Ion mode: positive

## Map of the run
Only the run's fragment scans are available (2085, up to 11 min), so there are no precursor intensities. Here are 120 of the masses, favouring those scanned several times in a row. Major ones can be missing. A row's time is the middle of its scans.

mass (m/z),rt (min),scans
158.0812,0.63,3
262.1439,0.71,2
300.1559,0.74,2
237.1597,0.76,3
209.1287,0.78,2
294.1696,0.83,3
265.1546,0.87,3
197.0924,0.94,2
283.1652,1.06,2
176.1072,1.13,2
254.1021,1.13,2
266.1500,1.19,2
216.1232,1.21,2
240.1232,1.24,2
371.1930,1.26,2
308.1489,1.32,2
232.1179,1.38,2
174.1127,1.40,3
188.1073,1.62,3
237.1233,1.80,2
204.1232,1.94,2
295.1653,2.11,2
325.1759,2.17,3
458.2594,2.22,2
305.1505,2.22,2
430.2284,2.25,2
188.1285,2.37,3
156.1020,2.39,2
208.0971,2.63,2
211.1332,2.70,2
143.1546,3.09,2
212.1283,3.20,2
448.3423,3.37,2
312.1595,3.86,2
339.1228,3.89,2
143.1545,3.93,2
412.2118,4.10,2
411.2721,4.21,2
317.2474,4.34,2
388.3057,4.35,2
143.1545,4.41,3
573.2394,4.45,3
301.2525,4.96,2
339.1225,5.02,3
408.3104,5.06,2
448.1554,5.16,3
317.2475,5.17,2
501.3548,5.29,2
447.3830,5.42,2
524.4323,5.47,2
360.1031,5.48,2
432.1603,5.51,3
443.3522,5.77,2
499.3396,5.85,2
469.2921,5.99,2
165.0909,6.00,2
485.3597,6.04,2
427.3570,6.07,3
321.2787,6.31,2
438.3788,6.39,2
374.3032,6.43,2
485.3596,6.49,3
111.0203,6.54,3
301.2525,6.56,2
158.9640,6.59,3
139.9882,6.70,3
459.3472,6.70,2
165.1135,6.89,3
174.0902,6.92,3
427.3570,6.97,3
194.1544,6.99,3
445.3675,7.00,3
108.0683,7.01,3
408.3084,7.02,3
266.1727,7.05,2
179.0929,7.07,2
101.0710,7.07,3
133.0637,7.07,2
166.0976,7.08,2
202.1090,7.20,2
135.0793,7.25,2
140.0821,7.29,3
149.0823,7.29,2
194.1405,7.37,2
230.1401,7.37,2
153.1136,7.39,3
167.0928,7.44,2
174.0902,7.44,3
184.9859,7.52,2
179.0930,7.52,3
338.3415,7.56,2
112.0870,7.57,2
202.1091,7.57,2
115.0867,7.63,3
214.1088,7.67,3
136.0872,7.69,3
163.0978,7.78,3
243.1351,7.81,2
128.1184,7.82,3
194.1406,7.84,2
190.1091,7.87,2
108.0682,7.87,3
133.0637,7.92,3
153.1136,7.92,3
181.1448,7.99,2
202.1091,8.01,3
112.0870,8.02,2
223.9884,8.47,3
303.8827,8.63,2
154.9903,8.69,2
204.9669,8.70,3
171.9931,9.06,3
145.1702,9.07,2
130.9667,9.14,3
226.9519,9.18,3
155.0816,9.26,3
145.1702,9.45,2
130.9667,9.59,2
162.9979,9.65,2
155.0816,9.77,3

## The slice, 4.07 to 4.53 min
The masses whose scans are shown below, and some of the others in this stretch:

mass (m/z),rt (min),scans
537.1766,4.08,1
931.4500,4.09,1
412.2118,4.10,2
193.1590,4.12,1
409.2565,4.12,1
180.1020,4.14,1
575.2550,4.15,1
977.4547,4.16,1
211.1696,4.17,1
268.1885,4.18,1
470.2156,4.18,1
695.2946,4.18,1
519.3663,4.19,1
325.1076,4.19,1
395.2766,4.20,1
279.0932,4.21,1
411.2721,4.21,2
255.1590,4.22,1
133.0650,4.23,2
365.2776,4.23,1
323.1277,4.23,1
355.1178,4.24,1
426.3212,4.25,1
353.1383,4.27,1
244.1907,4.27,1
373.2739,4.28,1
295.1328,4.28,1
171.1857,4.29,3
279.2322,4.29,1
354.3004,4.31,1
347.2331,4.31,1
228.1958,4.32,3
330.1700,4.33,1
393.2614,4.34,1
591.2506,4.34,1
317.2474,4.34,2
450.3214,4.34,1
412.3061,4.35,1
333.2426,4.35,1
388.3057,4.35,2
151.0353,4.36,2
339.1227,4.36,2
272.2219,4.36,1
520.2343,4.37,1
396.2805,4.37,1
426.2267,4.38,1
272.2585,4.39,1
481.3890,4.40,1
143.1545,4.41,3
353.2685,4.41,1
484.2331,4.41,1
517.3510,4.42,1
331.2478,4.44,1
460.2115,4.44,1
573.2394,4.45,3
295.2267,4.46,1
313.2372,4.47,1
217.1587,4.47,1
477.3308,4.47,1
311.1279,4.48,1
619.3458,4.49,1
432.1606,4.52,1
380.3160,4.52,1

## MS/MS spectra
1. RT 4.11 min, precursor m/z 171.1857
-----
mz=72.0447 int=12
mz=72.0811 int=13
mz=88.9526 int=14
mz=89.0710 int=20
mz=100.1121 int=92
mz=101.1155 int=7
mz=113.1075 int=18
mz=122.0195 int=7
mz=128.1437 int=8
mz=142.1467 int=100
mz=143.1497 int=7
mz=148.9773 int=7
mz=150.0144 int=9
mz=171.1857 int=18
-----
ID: Ion C10H23N2+, likely [M+H]+ of C10H22N2; structure open.
Fragment ions:
m/z 171.1857 precursor
m/z 128.1437 C8H18N+
m/z 113.1075 C6H13N2+
m/z 100.1121 C6H14N+
m/z 72.0811 C4H10N+

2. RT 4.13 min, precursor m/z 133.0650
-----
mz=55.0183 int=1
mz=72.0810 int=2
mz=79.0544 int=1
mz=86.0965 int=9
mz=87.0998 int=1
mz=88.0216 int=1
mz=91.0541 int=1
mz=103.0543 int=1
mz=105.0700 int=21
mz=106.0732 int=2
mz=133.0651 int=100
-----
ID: Neutral losses: CO to 105.0700. By mass alone: 105.0700 C8H9+, 86.0965 C5H12N+, 72.0810 C4H10N+. Formula: undetermined. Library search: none.

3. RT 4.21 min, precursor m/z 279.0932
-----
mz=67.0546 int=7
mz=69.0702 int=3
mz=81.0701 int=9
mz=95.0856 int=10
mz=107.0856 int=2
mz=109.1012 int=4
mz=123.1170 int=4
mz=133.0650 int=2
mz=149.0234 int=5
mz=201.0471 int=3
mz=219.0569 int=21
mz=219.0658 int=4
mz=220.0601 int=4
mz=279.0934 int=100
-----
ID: Ion formula C18H16OP+; adduct and structure open.

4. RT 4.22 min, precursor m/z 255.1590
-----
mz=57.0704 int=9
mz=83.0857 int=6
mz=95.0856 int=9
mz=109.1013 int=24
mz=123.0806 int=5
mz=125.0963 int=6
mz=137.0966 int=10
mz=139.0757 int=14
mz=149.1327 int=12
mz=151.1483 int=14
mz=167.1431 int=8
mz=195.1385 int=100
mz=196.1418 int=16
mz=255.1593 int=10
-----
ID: Ion formula C14H23O4+; adduct and structure open.
Fragment ions:
m/z 255.1593 precursor
m/z 195.1385 C12H19O2+
m/z 167.1431 C11H19O+
m/z 151.1483 C11H19+
m/z 149.1327 C11H17+
m/z 139.0757 C8H11O2+
m/z 137.0966 C9H13O+
m/z 125.0963 C8H13O+
m/z 123.0806 C8H11O+
m/z 109.1013 C8H13+
m/z 95.0856 C7H11+
m/z 83.0857 C6H11+
m/z 57.0704 C4H9+

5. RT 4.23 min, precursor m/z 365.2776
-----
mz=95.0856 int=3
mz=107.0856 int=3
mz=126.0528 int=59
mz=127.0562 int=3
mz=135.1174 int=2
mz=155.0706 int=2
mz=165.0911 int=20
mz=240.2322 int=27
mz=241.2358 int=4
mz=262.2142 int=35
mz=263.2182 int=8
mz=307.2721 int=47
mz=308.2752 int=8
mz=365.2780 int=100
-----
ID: Likely Lauramidopropyl betaine, CCCCCCCCCCCC(=O)NCCC[N+](C)(C)CC(=O)[O-] or a close isomer (C19H38N2O3, [M+Na]+). Class: Carboxylic acids and derivatives.
Fragment ions:
m/z 365.2780 precursor
m/z 307.2721 C17H36N2NaO+
m/z 262.2142 C15H29NNaO+
m/z 240.2322 C15H30NO+
m/z 165.0911 C10H13O2+
m/z 126.0528 C4H9NNaO2+
m/z 107.0856 C8H11+
m/z 95.0856 C7H11+

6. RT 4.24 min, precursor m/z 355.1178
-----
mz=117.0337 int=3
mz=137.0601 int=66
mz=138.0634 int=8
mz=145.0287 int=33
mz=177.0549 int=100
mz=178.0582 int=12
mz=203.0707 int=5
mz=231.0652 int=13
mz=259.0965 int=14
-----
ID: Ion C20H19O6+, likely [M+H]+ of C20H18O6; structure open.
Candidates for C20H18O6 [M+H]+, with the chance of each:
0.13 COc1cc(C=CC(=O)C(=C=O)Cc2ccc(O)c(OC)c2)ccc1O
0.07 COc1cc(C=CC(=O)CC(=O)C=Cc2ccc(O)c(O)c2)ccc1O
0.04 1,6-bis(4-hydroxy-3-methoxyphenyl)hexa-1,5-diene-3,4-dione, COc1cc(C=CC(=O)C(=O)C=Cc2ccc(O)c(OC)c2)ccc1O
0.76 none of these
Fragment ions:
m/z 259.0965 C15H15O4+
m/z 231.0652 C13H11O4+
m/z 203.0707 C12H11O3+
m/z 177.0549 C10H9O3+
m/z 145.0287 C9H5O2+
m/z 137.0601 C8H9O2+

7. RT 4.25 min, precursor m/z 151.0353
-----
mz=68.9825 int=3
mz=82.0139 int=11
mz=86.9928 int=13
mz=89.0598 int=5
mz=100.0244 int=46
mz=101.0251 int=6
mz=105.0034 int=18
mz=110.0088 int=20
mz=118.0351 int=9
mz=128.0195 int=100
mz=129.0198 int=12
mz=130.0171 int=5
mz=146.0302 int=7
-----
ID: Likely magnesium adduct ion: MgC5H7N2O2+.

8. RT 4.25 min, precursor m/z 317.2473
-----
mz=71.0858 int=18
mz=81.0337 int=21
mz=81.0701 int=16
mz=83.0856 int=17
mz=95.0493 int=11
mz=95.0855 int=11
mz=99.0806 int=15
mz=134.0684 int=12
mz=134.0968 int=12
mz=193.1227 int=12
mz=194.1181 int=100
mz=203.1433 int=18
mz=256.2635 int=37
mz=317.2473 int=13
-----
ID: Ion C21H33O2+, likely [M+H]+ of C21H32O2; structure open.

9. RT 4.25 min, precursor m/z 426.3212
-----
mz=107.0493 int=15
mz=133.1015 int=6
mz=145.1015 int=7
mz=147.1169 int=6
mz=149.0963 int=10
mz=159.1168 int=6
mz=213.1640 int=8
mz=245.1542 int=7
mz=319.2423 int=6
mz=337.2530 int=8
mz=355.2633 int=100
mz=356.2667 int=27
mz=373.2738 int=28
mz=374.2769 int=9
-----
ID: Tentative: cholic acid (C24H40O5, [M+NH4]+), CC(CCC(=O)O)C1CCC2C3C(O)CC4CC(O)CCC4(C)C3CC(O)C12C, or a close isomer.
Fragment ions:
m/z 373.2738 C24H37O3+
m/z 355.2633 C24H35O2+
m/z 337.2530 C24H33O+
m/z 213.1640 C16H21+
m/z 159.1168 C12H15+
m/z 147.1169 C11H15+
m/z 145.1015 C11H13+
m/z 133.1015 C10H13+

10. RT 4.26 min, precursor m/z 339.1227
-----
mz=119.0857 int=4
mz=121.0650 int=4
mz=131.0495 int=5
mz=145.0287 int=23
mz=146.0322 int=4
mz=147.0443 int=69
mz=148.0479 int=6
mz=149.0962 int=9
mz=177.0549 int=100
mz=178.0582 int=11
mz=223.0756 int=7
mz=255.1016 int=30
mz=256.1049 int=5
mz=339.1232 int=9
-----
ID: Level 2: Demethoxycurcumin | C20H18O5 | [M+H]+ | COc1cc(C=CC(=O)CC(=O)C=Cc2ccc(O)cc2)ccc1O A positional isomer or stereoisomer could give the same spectrum.
Fragment ions:
m/z 339.1232 precursor
m/z 255.1016 C16H15O3+
m/z 223.0756 C15H11O2+
m/z 177.0549 C10H9O3+ feruloyl acylium
m/z 147.0443 C9H7O2+ coumaroyl acylium
m/z 145.0287 C9H5O2+
m/z 131.0495 C9H7O+
m/z 121.0650 C8H9O+ (piece *C=Cc1ccc(O)cc1)

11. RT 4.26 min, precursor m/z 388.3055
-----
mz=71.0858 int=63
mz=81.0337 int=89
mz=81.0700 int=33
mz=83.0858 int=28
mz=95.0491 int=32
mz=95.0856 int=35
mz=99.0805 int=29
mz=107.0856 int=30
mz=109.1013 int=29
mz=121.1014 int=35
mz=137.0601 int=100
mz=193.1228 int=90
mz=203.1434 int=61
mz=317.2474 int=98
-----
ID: Ion C21H42NO5+, likely [M+NH4]+ of C21H38O5; structure open. Class: Fatty Acyls.
Fragment ions:
m/z 317.2474 C21H33O2+
m/z 203.1434 C14H19O+
m/z 193.1228 C12H17O2+
m/z 137.0601 C8H9O2+
m/z 121.1014 C9H13+
m/z 109.1013 C8H13+
m/z 107.0856 C8H11+
m/z 99.0805 C6H11O+
m/z 95.0856 C7H11+
m/z 95.0491 C6H7O+
m/z 83.0858 C6H11+
m/z 81.0700 C6H9+
m/z 81.0337 C5H5O+
m/z 71.0858 C5H11+

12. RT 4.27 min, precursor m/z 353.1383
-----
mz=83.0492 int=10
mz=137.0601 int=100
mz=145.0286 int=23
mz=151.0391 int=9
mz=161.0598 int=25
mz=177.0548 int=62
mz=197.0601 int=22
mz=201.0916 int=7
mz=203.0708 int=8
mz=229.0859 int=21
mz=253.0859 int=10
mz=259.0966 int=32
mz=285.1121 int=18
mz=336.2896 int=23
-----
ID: Ion formula C21H21O5+; adduct and structure open.
Fragment ions:
m/z 285.1121 C17H17O4+
m/z 259.0966 C15H15O4+
m/z 253.0859 C16H13O3+
m/z 229.0859 C14H13O3+
m/z 203.0708 C12H11O3+
m/z 201.0916 C13H13O2+
m/z 197.0601 C13H9O2+
m/z 177.0548 C10H9O3+
m/z 161.0598 C10H9O2+
m/z 151.0391 C8H7O3+
m/z 145.0286 C9H5O2+
m/z 137.0601 C8H9O2+
m/z 83.0492 C5H7O+

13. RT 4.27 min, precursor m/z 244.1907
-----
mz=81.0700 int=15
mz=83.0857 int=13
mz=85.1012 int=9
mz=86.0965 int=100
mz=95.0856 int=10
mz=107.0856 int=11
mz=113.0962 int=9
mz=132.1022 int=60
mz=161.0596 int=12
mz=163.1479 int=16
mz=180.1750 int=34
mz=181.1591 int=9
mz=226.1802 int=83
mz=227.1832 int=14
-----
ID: Ion C13H26NO3+, likely [M+H]+ of C13H25NO3; structure open. Class: Carboxylic acids and derivatives.
Fragment ions:
m/z 226.1802 C13H24NO2+
m/z 181.1591 C12H21O+
m/z 180.1750 C12H22N+
m/z 163.1479 C12H19+
m/z 132.1022 C6H14NO2+
m/z 113.0962 C7H13O+
m/z 107.0856 C8H11+
m/z 95.0856 C7H11+
m/z 86.0965 C5H12N+
m/z 85.1012 C6H13+
m/z 83.0857 C6H11+
m/z 81.0700 C6H9+

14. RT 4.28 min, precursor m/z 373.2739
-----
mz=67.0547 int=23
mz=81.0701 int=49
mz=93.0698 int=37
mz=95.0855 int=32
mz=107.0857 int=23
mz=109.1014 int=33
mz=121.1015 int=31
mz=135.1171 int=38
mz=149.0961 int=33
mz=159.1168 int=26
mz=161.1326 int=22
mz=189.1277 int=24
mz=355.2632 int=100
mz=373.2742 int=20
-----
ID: Elutes with scan 9, and the two masses fit one molecule, C24H40O5, as [M+NH4]+ there and [M+H-2H2O]+ here. The ion is then C24H37O3+.
Fragment ions:
m/z 373.2742 precursor
m/z 355.2632 C24H35O2+
m/z 189.1277 C13H17O+
m/z 161.1326 C12H17+
m/z 159.1168 C12H15+
m/z 149.0961 C10H13O+
m/z 135.1171 C10H15+
m/z 121.1015 C9H13+
m/z 109.1014 C8H13+
m/z 107.0857 C8H11+
m/z 95.0855 C7H11+
m/z 93.0698 C7H9+
m/z 81.0701 C6H9+
m/z 67.0547 C5H7+

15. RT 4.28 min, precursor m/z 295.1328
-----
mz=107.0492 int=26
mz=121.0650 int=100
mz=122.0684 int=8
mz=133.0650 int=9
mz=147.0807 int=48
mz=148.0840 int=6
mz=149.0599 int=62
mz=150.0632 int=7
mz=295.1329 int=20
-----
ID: Ion formula C19H19O3+; adduct and structure open.
Fragment ions:
m/z 295.1329 precursor
m/z 149.0599 C9H9O2+
m/z 147.0807 C10H11O+
m/z 133.0650 C9H9O+
m/z 121.0650 C8H9O+
m/z 107.0492 C7H7O+

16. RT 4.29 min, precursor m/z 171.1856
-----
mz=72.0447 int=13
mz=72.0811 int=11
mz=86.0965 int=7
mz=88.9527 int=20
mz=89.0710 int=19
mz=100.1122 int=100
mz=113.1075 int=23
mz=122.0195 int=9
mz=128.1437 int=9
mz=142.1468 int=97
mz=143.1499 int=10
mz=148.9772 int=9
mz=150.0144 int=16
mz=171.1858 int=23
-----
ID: Ion C10H23N2+, likely [M+H]+ of C10H22N2; structure open.
Candidates for C10H22N2 [M+H]+, with the chance of each:
0.15 N,N,N',N'-tetraethylethene-1,2-diamine, CCN(C=CN(CC)CC)CC
0.85 none of these
Fragment ions:
m/z 171.1858 precursor
m/z 128.1437 C8H18N+
m/z 113.1075 C6H13N2+
m/z 100.1122 C6H14N+
m/z 86.0965 C5H12N+
m/z 72.0811 C4H10N+

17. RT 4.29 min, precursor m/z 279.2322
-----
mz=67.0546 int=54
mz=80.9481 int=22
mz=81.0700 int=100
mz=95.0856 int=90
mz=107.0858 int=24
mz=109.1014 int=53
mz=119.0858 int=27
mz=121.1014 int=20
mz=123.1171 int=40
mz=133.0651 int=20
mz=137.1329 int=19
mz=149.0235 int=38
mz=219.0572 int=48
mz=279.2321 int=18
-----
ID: Ion formula C18H31O2+; adduct and structure open.
Fragment ions:
m/z 279.2321 precursor
m/z 137.1329 C10H17+
m/z 133.0651 C9H9O+
m/z 123.1171 C9H15+
m/z 121.1014 C9H13+
m/z 119.0858 C9H11+
m/z 109.1014 C8H13+
m/z 107.0858 C8H11+
m/z 95.0856 C7H11+
m/z 81.0700 C6H9+
m/z 67.0546 C5H7+

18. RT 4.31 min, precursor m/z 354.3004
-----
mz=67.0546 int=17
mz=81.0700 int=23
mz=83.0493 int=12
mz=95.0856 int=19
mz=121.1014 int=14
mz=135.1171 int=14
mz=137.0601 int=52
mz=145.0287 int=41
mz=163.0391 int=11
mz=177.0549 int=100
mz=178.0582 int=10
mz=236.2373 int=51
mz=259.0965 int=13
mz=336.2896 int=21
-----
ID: Ion C21H40NO3+, likely [M+H]+ of C21H39NO3; structure open.
Fragment ions:
m/z 336.2896 C21H38NO2+
m/z 236.2373 C16H30N+
m/z 137.0601 C8H9O2+
m/z 135.1171 C10H15+
m/z 121.1014 C9H13+
m/z 95.0856 C7H11+
m/z 83.0493 C5H7O+
m/z 81.0700 C6H9+
m/z 67.0546 C5H7+

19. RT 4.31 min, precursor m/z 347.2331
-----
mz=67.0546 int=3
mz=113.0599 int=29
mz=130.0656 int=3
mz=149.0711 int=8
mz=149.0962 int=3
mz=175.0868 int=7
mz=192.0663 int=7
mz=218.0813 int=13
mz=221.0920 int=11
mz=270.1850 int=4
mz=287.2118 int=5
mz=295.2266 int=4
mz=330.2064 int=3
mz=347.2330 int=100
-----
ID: Ion C20H31N2O3+, likely [M+H]+ of C20H30N2O3; structure open.
Fragment ions:
m/z 347.2330 precursor
m/z 330.2064 C20H28NO3+
m/z 287.2118 C18H27N2O+
m/z 270.1850 C18H24NO+
m/z 221.0920 C11H13N2O3+
m/z 218.0813 C12H12NO3+
m/z 192.0663 C10H10NO3+
m/z 175.0868 C10H11N2O+
m/z 149.0962 C10H13O+
m/z 149.0711 C8H9N2O+
m/z 130.0656 C9H8N+
m/z 113.0599 C6H9O2+
m/z 67.0546 C5H7+

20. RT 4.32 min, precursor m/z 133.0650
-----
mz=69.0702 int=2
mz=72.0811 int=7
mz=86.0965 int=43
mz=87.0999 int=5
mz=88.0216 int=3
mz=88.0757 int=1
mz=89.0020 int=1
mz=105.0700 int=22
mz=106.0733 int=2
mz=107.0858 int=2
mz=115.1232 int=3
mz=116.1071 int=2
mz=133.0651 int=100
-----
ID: Neutral losses: CO to 105.0700. By mass alone: 105.0700 C8H9+, 86.0965 C5H12N+, 72.0811 C4H10N+. Formula: undetermined. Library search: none.

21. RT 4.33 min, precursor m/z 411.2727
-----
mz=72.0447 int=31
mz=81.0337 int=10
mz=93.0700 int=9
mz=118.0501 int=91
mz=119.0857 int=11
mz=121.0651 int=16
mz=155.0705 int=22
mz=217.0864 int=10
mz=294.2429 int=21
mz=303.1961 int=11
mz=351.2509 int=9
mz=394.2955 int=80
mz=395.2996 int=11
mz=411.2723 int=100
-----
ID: Best ion formula, uncertain: C21H40NaO6+. Another ion of the same compound would help confirm this. Much of the strong signal is not assigned to this ion.

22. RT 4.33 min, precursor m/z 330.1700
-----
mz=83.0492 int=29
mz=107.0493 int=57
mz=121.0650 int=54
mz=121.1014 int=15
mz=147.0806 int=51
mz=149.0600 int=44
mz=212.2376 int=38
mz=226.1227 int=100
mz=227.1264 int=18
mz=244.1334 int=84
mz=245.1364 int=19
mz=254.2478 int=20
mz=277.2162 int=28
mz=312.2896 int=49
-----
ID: Ion formula C19H24NO4+; adduct and structure open.
Fragment ions:
m/z 244.1334 C15H18NO2+
m/z 226.1227 C15H16NO+
m/z 149.0600 C9H9O2+
m/z 147.0806 C10H11O+
m/z 121.1014 C9H13+
m/z 121.0650 C8H9O+
m/z 107.0493 C7H7O+
m/z 83.0492 C5H7O+

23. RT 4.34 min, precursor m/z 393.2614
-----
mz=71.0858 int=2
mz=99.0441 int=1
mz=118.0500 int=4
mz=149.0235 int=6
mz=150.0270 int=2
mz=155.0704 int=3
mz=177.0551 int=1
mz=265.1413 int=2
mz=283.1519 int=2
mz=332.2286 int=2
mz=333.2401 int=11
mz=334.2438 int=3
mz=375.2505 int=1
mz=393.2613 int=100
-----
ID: Elutes with scan 11, and the two masses fit one molecule, C21H38O5, as [M+NH4]+ there and [M+Na]+ here. So this ion is probably C21H38NaO5+.
Candidates for C21H38O5 [M+Na]+, with the chance of each:
0.05 1,4r-diacetoxy-2r-hydroxy-n-heptadeca-16-ene, C=CCCCCCCCCCCCC(CC(O)COC(C)=O)OC(C)=O
0.03 [(2R,4R)-2-acetyloxy-1-hydroxyheptadec-16-en-4-yl] acetate, C=CCCCCCCCCCCCC(CC(CO)OC(C)=O)OC(C)=O
0.92 none of these
Fragment ions:
m/z 393.2613 precursor
m/z 375.2505 C21H36NaO4+
m/z 333.2401 C19H34NaO3+
m/z 283.1519 C13H24NaO5+
m/z 265.1413 C13H22NaO4+
m/z 155.0704 C8H11O3+
m/z 99.0441 C5H7O2+
m/z 71.0858 C5H11+

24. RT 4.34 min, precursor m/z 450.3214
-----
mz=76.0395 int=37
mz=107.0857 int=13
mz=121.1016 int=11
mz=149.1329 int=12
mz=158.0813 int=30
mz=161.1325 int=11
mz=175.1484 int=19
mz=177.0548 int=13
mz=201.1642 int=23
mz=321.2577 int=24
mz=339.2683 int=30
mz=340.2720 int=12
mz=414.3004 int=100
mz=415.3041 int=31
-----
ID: Glycoursodeoxycholic acid, CC(CCC(=O)NCC(=O)O)C1CCC2C3C(O)CC4CC(O)CCC4(C)C3CCC12C or a close isomer (C26H43NO5, [M+H]+). Class: Steroids and steroid derivatives.
Candidates for C26H43NO5 [M+H]+, with the chance of each:
0.40 Glycoursodeoxycholic acid, CC(CCC(=O)NCC(=O)O)C1CCC2C3C(O)CC4CC(O)CCC4(C)C3CCC12C
0.06 glycodeoxycholic acid, CC(CCC(=O)NCC(=O)O)C1CCC2C3CCC4CC(O)CCC4(C)C3CC(O)C12C
0.05 Glycohyodeoxycholic acid, CC(CCC(=O)NCC(=O)O)C1CCC2C3CC(O)C4CC(O)CCC4(C)C3CCC12C
0.49 none of these
Fragment ions:
m/z 414.3004 C26H40NO3+
m/z 339.2683 C24H35O+
m/z 321.2577 C24H33+
m/z 201.1642 C15H21+
m/z 177.0548 C10H9O3+
m/z 175.1484 C13H19+
m/z 161.1325 C12H17+
m/z 158.0813 C7H12NO3+
m/z 149.1329 C11H17+
m/z 121.1016 C9H13+
m/z 107.0857 C8H11+
m/z 76.0395 C2H6NO2+

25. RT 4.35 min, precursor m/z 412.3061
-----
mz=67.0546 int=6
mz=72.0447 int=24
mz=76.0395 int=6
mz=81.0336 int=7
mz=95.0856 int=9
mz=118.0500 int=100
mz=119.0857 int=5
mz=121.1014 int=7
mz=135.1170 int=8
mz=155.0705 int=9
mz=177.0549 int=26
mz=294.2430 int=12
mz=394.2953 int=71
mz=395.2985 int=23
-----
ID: Ion C23H42NO5+, likely [M+H]+ of C23H41NO5; structure open.
Fragment ions:
m/z 394.2953 C23H40NO4+
m/z 294.2430 C18H32NO2+
m/z 177.0549 C10H9O3+
m/z 155.0705 C8H11O3+
m/z 135.1170 C10H15+
m/z 121.1014 C9H13+
m/z 119.0857 C9H11+
m/z 118.0500 C4H8NO3+
m/z 95.0856 C7H11+
m/z 81.0336 C5H5O+
m/z 76.0395 C2H6NO2+
m/z 72.0447 C3H6NO+
m/z 67.0546 C5H7+

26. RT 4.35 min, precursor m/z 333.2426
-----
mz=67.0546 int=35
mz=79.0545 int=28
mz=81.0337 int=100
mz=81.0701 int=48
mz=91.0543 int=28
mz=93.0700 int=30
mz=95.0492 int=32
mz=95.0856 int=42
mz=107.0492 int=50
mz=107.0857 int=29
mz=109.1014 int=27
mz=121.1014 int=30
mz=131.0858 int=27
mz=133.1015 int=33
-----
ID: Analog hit: 5-(1,2,4a,5-tetramethyl-7-oxo-3,4,8,8a-tetrahydro-2H-naphthalen-1-yl)-3-methylpentanoic acid | CC1=CC(=O)CC2C1(C)CCC(C)C2(C)CCC(C)CC(=O)O | [M+H]+ | delta +12.0000 | +C. So [M+H]+ of C21H32O3. The link is tentative.
Fragment ions:
m/z 133.1015 C10H13+
m/z 131.0858 C10H11+
m/z 121.1014 C9H13+
m/z 109.1014 C8H13+
m/z 107.0857 C8H11+
m/z 107.0492 C7H7O+
m/z 95.0856 C7H11+
m/z 95.0492 C6H7O+
m/z 93.0700 C7H9+
m/z 91.0543 C7H7+
m/z 81.0701 C6H9+
m/z 81.0337 C5H5O+
m/z 79.0545 C6H7+
m/z 67.0546 C5H7+

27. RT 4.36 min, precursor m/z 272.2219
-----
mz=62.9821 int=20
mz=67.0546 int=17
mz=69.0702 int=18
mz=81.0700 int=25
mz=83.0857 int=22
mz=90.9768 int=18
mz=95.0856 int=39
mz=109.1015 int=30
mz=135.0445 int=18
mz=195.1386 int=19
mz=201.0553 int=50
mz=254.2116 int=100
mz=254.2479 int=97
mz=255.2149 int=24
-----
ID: Ion C15H30NO3+, likely [M+H]+ of C15H29NO3; structure open.
Fragment ions:
m/z 254.2116 C15H28NO2+
m/z 195.1386 C12H19O2+
m/z 109.1015 C8H13+
m/z 95.0856 C7H11+
m/z 83.0857 C6H11+
m/z 81.0700 C6H9+
m/z 69.0702 C5H9+
m/z 67.0546 C5H7+

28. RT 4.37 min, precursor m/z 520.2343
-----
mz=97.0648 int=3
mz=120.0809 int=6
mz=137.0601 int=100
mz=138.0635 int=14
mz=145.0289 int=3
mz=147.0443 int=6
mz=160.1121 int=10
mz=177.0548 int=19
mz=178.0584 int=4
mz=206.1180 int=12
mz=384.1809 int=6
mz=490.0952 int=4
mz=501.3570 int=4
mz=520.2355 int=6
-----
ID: By mass alone: 160.1121 C11H14N+, 137.0601 C8H9O2+, 120.0809 C8H10N+. Formula: undetermined. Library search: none.

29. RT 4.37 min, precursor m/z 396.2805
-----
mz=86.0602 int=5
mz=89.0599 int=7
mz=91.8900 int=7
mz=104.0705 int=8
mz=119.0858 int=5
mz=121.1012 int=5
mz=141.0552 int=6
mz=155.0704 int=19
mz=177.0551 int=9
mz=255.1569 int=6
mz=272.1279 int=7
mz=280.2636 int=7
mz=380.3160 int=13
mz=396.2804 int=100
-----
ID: By mass alone: 155.0704 C8H11O3+, 141.0552 C7H9O3+, 121.1012 C9H13+, 119.0858 C9H11+, 104.0705 C4H10NO2+, 89.0599 C4H9O2+, 86.0602 C4H8NO+. Formula: undetermined. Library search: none.

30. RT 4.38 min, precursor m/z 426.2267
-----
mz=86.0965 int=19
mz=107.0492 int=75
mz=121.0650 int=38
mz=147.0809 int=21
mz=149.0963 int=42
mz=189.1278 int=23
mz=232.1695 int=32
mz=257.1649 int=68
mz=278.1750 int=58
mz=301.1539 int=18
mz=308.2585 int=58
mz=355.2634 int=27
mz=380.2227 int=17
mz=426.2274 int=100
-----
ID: Best ion formula, uncertain: C25H32NO5+. A better scan would help confirm this.
Fragment ions:
m/z 426.2274 precursor
m/z 380.2227 C24H30NO3+
m/z 278.1750 C16H24NO3+
m/z 232.1695 C15H22NO+
m/z 189.1278 C13H17O+
m/z 149.0963 C10H13O+
m/z 147.0809 C10H11O+
m/z 121.0650 C8H9O+
m/z 107.0492 C7H7O+
m/z 86.0965 C5H12N+

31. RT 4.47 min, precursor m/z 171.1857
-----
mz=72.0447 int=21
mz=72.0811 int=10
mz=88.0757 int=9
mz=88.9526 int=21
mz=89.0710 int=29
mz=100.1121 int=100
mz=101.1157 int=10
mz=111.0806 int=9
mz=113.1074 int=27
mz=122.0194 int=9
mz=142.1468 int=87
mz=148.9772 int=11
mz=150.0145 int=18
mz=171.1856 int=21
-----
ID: Ion C10H23N2+, likely [M+H]+ of C10H22N2; structure open.
Fragment ions:
m/z 171.1856 precursor
m/z 113.1074 C6H13N2+
m/z 100.1121 C6H14N+
m/z 72.0811 C4H10N+

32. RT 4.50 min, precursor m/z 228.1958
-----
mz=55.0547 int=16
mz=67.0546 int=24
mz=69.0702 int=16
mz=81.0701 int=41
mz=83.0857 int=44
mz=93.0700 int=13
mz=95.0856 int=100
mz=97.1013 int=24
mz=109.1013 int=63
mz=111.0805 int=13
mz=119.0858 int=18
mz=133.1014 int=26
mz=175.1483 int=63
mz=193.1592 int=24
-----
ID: Ion formula C13H26NO2+; adduct and structure open. Class: Fatty Acyls.
Fragment ions:
m/z 193.1592 C13H21O+
m/z 175.1483 C13H19+
m/z 133.1014 C10H13+
m/z 119.0858 C9H11+
m/z 111.0805 C7H11O+
m/z 109.1013 C8H13+
m/z 97.1013 C7H13+
m/z 95.0856 C7H11+
m/z 93.0700 C7H9+
m/z 83.0857 C6H11+
m/z 81.0701 C6H9+
m/z 69.0702 C5H9+
m/z 67.0546 C5H7+
m/z 55.0547 C4H7+

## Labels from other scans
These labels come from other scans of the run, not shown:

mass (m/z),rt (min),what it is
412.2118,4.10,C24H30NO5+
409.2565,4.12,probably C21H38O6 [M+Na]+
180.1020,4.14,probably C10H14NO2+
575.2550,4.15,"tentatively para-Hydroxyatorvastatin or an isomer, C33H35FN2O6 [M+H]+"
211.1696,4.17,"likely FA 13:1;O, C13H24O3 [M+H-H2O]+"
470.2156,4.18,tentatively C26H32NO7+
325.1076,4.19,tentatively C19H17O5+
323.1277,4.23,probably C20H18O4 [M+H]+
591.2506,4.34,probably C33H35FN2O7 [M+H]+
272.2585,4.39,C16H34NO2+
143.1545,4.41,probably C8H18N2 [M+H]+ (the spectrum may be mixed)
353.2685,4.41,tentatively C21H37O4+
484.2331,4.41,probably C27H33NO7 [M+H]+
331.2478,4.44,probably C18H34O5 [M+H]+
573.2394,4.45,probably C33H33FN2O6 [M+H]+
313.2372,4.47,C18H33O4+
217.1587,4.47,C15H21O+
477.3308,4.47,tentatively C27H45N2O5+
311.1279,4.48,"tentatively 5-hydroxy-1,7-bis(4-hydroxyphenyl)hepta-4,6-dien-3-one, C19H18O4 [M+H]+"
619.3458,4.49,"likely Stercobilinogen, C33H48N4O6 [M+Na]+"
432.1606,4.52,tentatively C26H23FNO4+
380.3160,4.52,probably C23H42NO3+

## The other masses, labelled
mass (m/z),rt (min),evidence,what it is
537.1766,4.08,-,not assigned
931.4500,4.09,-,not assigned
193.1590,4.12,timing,probably [M+H-2H2O]+ of the molecule that gives 211.1696 (likely FA 13:1;O)
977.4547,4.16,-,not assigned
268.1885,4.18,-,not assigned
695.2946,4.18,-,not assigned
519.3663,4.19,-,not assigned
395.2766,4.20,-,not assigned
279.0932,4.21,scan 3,probably C18H16OP+
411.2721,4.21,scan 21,tentatively C21H40NaO6+ (the spectrum may be mixed)
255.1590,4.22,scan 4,C14H23O4+
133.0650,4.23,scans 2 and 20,not assigned
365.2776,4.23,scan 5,"likely Lauramidopropyl betaine or an isomer, C19H38N2O3 [M+Na]+, usually a lab contaminant"
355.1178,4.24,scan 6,probably C20H18O6 [M+H]+
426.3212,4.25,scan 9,"tentatively cholic acid or an isomer, C24H40O5 [M+NH4]+"
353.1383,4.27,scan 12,C21H21O5+
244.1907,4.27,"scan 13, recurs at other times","probably C13H25NO3 [M+H]+ (perhaps background, or a peak's tail)"
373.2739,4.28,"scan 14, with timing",probably [M+H-2H2O]+ of the molecule that gives 426.3212 (tentatively cholic acid or an isomer)
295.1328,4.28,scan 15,C19H19O3+
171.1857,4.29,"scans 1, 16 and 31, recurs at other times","probably C10H22N2 [M+H]+ (perhaps background, or a peak's tail)"
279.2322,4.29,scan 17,C18H31O2+
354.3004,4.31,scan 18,probably C21H39NO3 [M+H]+
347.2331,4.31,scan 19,probably C20H30N2O3 [M+H]+
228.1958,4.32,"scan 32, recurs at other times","C13H26NO2+ (perhaps background, or a peak's tail)"
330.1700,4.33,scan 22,C19H24NO4+
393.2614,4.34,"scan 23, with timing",probably [M+Na]+ of the molecule that gives 388.3057 (C21H38O5)
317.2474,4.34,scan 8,probably C21H32O2 [M+H]+
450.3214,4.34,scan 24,"Glycoursodeoxycholic acid or an isomer, C26H43NO5 [M+H]+"
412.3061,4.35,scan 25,probably C23H41NO5 [M+H]+
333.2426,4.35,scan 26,probably C21H32O3 [M+H]+
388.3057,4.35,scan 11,probably C21H38O5 [M+NH4]+
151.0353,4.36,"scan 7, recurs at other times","probably a magnesium adduct ion (perhaps background, or a peak's tail)"
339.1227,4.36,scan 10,"putatively Demethoxycurcumin, C20H18O5 [M+H]+"
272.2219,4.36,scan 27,probably C15H29NO3 [M+H]+
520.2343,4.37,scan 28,not assigned
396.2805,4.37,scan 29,not assigned
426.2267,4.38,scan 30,tentatively C25H32NO5+
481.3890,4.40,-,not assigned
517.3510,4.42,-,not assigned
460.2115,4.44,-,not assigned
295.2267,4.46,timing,probably [M+H-2H2O]+ of the molecule that gives 331.2478 (C18H34O5)

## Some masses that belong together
- At 4.17 min, 2 masses probably come from one molecule, likely FA 13:1;O (C13H24O3): 211.1696 [M+H-H2O]+ and 193.1590 [M+H-2H2O]+.
- At 4.25 min, 2 masses probably come from one molecule, tentatively cholic acid or an isomer (C24H40O5): 426.3212 [M+NH4]+ and 373.2739 [M+H-2H2O]+.
- At 4.35 min, 2 masses probably come from one molecule, C21H38O5: 388.3057 [M+NH4]+ and 393.2614 [M+Na]+.
- At 4.44 min, 2 masses probably come from one molecule, C18H34O5: 331.2478 [M+H]+ and 295.2267 [M+H-2H2O]+.